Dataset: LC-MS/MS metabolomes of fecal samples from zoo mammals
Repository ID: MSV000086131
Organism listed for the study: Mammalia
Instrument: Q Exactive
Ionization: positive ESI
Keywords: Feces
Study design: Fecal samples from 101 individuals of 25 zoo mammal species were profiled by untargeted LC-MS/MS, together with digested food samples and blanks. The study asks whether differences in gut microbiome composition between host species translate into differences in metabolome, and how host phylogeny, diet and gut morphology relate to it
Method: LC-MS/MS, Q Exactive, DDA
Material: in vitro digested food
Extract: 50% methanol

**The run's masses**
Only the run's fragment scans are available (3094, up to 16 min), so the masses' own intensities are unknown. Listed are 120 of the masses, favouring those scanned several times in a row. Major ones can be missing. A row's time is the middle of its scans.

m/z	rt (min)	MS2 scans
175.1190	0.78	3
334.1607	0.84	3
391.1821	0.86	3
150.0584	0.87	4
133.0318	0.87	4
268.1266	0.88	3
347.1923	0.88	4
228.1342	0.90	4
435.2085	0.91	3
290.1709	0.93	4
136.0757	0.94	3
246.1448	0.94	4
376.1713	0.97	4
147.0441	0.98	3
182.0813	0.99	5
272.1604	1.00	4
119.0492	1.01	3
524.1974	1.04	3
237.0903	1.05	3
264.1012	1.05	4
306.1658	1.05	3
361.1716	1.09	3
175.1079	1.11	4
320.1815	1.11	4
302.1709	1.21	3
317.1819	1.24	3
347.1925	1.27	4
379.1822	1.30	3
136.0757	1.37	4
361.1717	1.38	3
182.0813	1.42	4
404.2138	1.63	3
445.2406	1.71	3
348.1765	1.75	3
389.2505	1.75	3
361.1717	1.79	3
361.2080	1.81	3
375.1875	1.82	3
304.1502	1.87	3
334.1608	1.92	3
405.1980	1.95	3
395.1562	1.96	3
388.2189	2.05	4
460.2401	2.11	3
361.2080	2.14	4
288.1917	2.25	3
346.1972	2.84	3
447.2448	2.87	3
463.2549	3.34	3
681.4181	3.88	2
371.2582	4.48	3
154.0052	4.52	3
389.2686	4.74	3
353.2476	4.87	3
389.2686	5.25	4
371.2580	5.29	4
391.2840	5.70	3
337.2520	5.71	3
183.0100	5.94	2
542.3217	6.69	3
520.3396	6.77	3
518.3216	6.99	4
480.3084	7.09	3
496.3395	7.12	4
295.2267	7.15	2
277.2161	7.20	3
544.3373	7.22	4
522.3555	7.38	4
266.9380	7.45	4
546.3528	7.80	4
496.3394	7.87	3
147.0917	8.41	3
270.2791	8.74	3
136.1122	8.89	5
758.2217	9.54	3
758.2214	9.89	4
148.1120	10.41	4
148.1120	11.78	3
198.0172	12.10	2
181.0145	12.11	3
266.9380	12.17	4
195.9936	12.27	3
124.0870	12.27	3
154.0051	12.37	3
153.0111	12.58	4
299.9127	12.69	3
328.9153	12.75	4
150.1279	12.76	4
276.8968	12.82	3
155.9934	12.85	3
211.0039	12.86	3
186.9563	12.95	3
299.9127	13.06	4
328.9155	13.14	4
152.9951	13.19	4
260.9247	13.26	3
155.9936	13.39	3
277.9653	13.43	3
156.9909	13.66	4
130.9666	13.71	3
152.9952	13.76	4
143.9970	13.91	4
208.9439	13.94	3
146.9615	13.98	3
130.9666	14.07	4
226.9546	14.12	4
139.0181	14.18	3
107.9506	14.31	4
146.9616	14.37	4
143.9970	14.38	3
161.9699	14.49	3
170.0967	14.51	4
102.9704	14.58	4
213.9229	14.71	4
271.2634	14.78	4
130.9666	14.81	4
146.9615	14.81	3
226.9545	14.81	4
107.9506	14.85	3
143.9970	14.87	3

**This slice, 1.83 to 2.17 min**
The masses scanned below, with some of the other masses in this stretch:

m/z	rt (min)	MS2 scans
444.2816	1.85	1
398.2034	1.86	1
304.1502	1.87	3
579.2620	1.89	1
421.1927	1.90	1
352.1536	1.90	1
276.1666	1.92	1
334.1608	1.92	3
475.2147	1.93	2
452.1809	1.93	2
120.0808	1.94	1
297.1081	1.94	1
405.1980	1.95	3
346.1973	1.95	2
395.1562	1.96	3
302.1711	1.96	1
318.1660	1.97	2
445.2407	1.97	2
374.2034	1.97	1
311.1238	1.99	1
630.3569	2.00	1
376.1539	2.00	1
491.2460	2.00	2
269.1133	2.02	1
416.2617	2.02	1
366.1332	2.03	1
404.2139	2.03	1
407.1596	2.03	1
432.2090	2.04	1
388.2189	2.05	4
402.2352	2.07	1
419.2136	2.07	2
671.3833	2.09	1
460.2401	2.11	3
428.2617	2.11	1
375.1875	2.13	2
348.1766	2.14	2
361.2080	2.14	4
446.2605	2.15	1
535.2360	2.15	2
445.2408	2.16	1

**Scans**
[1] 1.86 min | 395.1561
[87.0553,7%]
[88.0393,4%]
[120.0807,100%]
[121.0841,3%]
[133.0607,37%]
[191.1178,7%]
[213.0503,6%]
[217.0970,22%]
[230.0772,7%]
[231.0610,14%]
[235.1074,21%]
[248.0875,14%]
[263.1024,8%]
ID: Likely Phe-Asp-Asn, NC(=O)CC(NC(=O)C(CC(=O)O)NC(=O)C(N)Cc1ccccc1)C(=O)O or a close isomer (C17H22N4O7, [M+H]+). Confidence 0.70. Class: Polypeptides.

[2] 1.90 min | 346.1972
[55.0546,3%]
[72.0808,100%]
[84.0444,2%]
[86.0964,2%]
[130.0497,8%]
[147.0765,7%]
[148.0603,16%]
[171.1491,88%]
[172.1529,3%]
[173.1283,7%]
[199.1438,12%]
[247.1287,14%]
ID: [M+H]+ of C15H27N3O6; a weak lead is Val-Val-Glu, CC(C)C(N)C(=O)NC(C(=O)NC(CCC(=O)O)C(=O)O)C(C)C or something close to it. Confidence 0.65. Class: Polypeptides.

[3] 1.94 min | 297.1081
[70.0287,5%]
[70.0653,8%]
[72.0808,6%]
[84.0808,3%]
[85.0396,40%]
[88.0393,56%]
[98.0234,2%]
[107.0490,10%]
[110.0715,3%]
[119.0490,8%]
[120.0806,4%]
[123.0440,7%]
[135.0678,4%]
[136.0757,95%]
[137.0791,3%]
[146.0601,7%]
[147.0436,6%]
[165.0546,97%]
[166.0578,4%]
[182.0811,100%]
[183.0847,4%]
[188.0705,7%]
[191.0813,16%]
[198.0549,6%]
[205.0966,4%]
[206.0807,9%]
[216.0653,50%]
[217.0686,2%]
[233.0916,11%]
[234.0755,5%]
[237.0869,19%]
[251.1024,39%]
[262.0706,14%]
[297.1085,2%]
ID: Losses from the precursor: H2O + NH3 to 262.0706, CH2O2 to 251.1024, C2H4O2 to 237.0869, CH2O2 + H2O to 233.0916. Likely Aspartyltyrosine, NC(CC(=O)O)C(=O)NC(Cc1ccc(O)cc1)C(=O)O or a close isomer (C13H16N2O6, [M+H]+). Confidence 0.72. Class: Carboxylic acids and derivatives.

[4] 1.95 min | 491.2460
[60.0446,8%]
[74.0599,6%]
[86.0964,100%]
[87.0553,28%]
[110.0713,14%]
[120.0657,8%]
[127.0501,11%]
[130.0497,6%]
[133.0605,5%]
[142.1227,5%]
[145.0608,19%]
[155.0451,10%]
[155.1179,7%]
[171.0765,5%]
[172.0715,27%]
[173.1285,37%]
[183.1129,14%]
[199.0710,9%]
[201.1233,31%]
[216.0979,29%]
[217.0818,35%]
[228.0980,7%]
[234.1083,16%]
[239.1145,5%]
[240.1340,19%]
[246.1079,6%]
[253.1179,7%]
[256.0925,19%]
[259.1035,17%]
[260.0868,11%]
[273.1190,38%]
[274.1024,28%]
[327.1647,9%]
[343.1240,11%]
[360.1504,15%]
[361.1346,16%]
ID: Ion formula probably C19H35N6O9+. Confidence 0.56.
Ranked candidates for C19H34N6O9 [M+H]+: CCC(C)C(NC(=O)CNC(=O)C(NC(=O)C(N)CC(N)=O)C(C)O)C(=O)NC(CO)C(=O)O, p=15% | none of these, p=85%

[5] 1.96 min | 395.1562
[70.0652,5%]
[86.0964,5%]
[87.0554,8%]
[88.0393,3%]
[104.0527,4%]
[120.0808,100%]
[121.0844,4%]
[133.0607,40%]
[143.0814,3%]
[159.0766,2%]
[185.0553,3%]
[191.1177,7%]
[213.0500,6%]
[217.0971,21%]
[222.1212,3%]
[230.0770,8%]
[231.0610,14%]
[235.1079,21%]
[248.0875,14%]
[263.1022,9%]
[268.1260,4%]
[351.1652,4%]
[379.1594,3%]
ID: [M+H]+ of C17H22N4O7; a weak lead is Phe-Asp-Asn, NC(=O)CC(NC(=O)C(CC(=O)O)NC(=O)C(N)Cc1ccccc1)C(=O)O or something close to it. Confidence 0.69. Class: Polypeptides.

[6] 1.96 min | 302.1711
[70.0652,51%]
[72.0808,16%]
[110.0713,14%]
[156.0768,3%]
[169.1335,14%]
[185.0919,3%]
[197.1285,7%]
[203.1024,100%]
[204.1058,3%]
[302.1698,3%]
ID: [M+H]+ of C13H23N3O5; a weak lead is Val-Pro-Ser, CC(C)C(N)C(=O)N1CCCC1C(=O)NC(CO)C(=O)O or something close to it. Confidence 0.59. Class: Polypeptides.

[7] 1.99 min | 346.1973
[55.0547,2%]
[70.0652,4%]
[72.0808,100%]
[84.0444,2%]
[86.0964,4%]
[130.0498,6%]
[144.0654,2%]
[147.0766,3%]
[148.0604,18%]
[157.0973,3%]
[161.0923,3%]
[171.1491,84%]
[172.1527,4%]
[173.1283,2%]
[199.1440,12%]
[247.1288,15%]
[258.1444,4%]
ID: [M+H]+ of C15H27N3O6; a weak lead is Val-Val-Glu, CC(C)C(N)C(=O)NC(C(=O)NC(CCC(=O)O)C(=O)O)C(C)C or something close to it. Confidence 0.65. Class: Polypeptides.

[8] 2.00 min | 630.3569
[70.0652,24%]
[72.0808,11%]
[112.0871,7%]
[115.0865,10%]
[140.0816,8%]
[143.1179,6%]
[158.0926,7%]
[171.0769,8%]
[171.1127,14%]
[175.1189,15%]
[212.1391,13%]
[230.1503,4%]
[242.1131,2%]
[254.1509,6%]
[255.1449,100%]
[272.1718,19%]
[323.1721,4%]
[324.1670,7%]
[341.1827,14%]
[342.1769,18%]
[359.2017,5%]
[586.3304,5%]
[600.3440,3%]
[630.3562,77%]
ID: Ion formula probably C26H48N9O9+. Confidence 0.56.

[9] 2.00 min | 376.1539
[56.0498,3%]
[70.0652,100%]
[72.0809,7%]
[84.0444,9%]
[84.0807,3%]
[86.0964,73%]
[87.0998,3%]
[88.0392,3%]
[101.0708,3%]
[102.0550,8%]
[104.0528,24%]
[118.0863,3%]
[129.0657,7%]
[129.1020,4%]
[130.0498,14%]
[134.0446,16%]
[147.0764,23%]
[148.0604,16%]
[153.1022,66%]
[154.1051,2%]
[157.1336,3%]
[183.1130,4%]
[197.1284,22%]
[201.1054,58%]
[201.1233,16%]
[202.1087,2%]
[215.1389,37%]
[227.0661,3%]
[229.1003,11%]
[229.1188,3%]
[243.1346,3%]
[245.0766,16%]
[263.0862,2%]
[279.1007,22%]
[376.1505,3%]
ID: Ion C15H26N3O6S+, likely [M+H]+ of C15H25N3O6S; structure open. Confidence 0.82. Class: Carboxylic acids and derivatives.
Ranked candidates for C15H25N3O6S [M+H]+: Pro-Met-Glu, CSCCC(NC(=O)C1CCCN1)C(=O)NC(CCC(=O)O)C(=O)O, p=21% | COC(=O)CC(NC(=O)C(CCSC)NC(=O)C1CCCN1)C(=O)O (in silico), p=4% | CSCCC(NC(=O)C1CCCN1)C(=O)NC(C(=O)O)C(C)C(=O)O (in silico), p=3% | none of these, p=72%

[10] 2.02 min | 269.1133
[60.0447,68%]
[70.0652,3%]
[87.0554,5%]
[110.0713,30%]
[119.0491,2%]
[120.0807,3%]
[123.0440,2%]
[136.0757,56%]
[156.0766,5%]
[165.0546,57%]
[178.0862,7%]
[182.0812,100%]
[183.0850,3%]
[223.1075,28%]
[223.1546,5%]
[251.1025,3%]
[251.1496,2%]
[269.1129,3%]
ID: C12H16N2O5, seen as [M+H]+. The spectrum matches Ser-Tyr, C(O)C(N)C(=O)NC(Cc1ccc(O)cc1)C(=O)O (MSI level 2). (Organic acids and derivatives / Carboxylic acids and derivatives)

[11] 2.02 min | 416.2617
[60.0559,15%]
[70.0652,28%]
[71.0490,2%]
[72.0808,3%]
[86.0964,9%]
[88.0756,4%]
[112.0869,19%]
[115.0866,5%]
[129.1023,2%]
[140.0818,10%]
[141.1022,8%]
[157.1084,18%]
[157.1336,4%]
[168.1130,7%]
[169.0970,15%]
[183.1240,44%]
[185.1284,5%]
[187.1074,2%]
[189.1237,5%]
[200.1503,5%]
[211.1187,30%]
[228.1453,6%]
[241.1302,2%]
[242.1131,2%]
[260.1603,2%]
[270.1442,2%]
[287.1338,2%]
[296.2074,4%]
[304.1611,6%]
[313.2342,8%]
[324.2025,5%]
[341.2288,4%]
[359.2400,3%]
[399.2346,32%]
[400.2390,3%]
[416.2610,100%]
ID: Losses from the precursor: NH3 to 399.2346. Ion C17H34N7O5+, likely [M+H]+ of C17H33N7O5; structure open. Confidence 0.76. Class: Polypeptides.
Ranked candidates for C17H33N7O5 [M+H]+: CC(C)CC(NC(=O)C(CCCN=C(N)N)NC(=O)C(C)N)C(=O)NCC(=O)O, p=10% | CCCC(NC(=O)C(C)NC(=O)C(N)CCCNC(=N)N)C(=O)NC(C)C(=O)O (in silico), p=4% | none of these, p=86%

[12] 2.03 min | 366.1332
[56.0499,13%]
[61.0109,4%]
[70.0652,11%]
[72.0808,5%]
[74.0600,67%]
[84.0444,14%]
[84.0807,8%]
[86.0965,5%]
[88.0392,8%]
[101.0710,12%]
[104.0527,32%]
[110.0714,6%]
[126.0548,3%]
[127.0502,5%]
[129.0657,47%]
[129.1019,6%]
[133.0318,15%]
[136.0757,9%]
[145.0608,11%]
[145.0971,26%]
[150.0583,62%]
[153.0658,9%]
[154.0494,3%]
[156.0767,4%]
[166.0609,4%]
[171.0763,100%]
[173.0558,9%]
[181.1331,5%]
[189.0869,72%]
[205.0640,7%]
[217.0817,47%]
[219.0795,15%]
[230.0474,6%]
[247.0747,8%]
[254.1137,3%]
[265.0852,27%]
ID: Likely Thr-Asp-Met, CSCCC(NC(=O)C(CC(=O)O)NC(=O)C(N)C(C)O)C(=O)O or a close isomer (C13H23N3O7S, [M+H]+). Confidence 0.70.

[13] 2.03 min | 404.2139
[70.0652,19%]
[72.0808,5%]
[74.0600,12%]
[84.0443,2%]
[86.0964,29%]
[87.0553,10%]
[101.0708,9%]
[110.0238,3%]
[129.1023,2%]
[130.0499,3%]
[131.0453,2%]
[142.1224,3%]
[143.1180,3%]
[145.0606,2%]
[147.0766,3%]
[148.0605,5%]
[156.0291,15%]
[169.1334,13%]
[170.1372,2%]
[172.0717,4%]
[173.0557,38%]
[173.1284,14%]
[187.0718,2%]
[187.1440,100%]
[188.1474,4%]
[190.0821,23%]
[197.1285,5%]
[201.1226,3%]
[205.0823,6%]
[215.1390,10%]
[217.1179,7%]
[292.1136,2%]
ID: Ion C16H30N5O7+, likely [M+H]+ of C16H29N5O7; structure open. Confidence 0.98. Class: Polypeptides.
Ranked candidates for C16H29N5O7 [M+H]+: CC(C)CC(NC(=O)C(N)C(C)O)C(=O)NC(CC(N)=O)C(=O)NCC(=O)O (in silico), p=8% | CCC(C)C(NC(=O)C(N)C(C)O)C(=O)NC(CC(N)=O)C(=O)NCC(=O)O (in silico), p=4% | none of these, p=88%

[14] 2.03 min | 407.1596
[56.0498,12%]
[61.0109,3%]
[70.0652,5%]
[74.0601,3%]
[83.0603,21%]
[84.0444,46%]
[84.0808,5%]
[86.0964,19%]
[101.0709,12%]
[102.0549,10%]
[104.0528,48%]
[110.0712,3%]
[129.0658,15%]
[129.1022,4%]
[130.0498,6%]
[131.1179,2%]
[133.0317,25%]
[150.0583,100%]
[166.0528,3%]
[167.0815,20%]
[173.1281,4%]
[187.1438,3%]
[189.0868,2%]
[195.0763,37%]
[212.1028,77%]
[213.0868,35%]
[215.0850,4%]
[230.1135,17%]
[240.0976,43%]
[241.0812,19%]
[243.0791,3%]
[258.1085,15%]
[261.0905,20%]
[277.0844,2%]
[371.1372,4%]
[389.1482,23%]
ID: Ion C15H27N4O7S+, likely [M+H]+ of C15H26N4O7S; structure open. Confidence 1.00.
Ranked candidates for C15H26N4O7S [M+H]+: Gln-Glu-Met, CSCCC(NC(=O)C(CCC(=O)O)NC(=O)C(N)CCC(N)=O)C(=O)O, p=45% | Glu-Gln-Met, CSCCC(NC(=O)C(CCC(N)=O)NC(=O)C(N)CCC(=O)O)C(=O)O, p=5% | none of these, p=50%

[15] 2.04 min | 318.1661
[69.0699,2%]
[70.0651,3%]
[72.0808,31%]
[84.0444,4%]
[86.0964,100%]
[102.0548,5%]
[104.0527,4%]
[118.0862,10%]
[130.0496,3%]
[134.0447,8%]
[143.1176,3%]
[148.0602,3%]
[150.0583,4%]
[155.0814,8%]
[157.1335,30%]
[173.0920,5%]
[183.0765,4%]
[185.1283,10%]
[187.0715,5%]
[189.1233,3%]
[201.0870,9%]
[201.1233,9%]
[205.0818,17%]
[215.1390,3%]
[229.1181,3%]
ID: Ion C13H24N3O6+, likely [M+H]+ of C13H23N3O6; structure open. Confidence 0.96.

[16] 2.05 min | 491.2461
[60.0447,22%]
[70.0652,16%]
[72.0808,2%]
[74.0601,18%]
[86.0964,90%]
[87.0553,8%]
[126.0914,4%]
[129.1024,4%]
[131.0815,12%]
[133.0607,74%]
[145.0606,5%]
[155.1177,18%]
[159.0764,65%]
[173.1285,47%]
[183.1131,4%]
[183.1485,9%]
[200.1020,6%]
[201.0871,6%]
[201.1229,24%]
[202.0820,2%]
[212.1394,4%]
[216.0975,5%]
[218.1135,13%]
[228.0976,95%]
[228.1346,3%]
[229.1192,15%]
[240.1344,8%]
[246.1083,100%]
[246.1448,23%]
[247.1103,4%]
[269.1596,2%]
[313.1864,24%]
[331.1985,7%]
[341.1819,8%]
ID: Ion C19H35N6O9+, likely [M+H]+ of C19H34N6O9; structure open. Confidence 0.99.

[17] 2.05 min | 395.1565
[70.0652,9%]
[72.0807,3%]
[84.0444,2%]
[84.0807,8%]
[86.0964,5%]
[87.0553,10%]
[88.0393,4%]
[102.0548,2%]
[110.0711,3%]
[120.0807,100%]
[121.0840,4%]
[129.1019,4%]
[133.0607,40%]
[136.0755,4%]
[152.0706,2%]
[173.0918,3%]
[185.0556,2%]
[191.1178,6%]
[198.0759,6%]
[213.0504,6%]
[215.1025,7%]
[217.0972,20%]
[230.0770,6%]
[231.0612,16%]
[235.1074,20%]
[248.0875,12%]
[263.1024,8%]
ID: [M+H]+ of C17H22N4O7; a weak lead is Phe-Asp-Asn, NC(=O)CC(NC(=O)C(CC(=O)O)NC(=O)C(N)Cc1ccccc1)C(=O)O or something close to it. Confidence 0.68. Class: Polypeptides.

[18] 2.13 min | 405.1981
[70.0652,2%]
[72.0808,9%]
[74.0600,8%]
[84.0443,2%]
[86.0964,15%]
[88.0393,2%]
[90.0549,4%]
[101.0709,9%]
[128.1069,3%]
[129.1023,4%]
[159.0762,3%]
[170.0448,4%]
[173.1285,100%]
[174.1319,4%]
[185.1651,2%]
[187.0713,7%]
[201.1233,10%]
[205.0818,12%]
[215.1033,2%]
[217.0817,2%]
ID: Ion C16H29N4O8+, likely [M+H]+ of C16H28N4O8; structure open. Confidence 0.95. Class: Polypeptides.
Ranked candidates for C16H28N4O8 [M+H]+: CC(C)CC(NC(=O)C(N)CO)C(=O)NC(CC(=O)O)C(=O)NC(C)C(=O)O (in silico), p=17% | none of these, p=83%

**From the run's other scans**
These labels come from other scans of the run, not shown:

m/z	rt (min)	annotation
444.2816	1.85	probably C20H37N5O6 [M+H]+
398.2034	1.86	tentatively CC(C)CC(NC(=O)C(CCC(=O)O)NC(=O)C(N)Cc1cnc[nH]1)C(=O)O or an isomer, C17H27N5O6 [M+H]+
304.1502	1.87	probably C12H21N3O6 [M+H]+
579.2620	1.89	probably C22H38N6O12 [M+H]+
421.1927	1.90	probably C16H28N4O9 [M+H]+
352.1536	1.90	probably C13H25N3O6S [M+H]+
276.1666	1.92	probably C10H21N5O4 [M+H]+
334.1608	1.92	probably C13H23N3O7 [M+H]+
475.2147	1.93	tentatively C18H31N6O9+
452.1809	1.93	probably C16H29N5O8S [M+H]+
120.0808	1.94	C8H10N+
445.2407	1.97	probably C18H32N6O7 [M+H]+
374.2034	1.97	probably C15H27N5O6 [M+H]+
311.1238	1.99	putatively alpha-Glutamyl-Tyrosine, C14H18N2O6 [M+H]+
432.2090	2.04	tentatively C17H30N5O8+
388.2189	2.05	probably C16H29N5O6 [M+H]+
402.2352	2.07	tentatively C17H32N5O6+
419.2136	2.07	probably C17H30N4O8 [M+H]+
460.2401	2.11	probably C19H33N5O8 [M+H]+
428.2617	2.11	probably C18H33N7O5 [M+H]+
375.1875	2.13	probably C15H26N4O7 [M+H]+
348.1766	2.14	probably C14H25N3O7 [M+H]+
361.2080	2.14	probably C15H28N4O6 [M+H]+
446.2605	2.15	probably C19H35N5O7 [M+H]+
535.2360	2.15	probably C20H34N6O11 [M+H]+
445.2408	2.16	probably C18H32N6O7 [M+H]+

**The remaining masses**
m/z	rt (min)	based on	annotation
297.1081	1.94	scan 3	likely Aspartyltyrosine or an isomer, C13H16N2O6 [M+H]+
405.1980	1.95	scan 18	probably C16H28N4O8 [M+H]+
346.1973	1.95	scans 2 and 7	tentatively Val-Val-Glu or an isomer, C15H27N3O6 [M+H]+
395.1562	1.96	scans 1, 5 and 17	likely Phe-Asp-Asn or an isomer, C17H22N4O7 [M+H]+
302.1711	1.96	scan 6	tentatively Val-Pro-Ser or an isomer, C13H23N3O5 [M+H]+
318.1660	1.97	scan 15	probably C13H23N3O6 [M+H]+
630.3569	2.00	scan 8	tentatively C26H48N9O9+
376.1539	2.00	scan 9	probably C15H25N3O6S [M+H]+
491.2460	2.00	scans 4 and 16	probably C19H34N6O9 [M+H]+
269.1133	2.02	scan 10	putatively Ser-Tyr, C12H16N2O5 [M+H]+
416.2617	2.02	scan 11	probably C17H33N7O5 [M+H]+
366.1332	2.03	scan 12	likely Thr-Asp-Met or an isomer, C13H23N3O7S [M+H]+
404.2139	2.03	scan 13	probably C16H29N5O7 [M+H]+
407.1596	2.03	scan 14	probably C15H26N4O7S [M+H]+
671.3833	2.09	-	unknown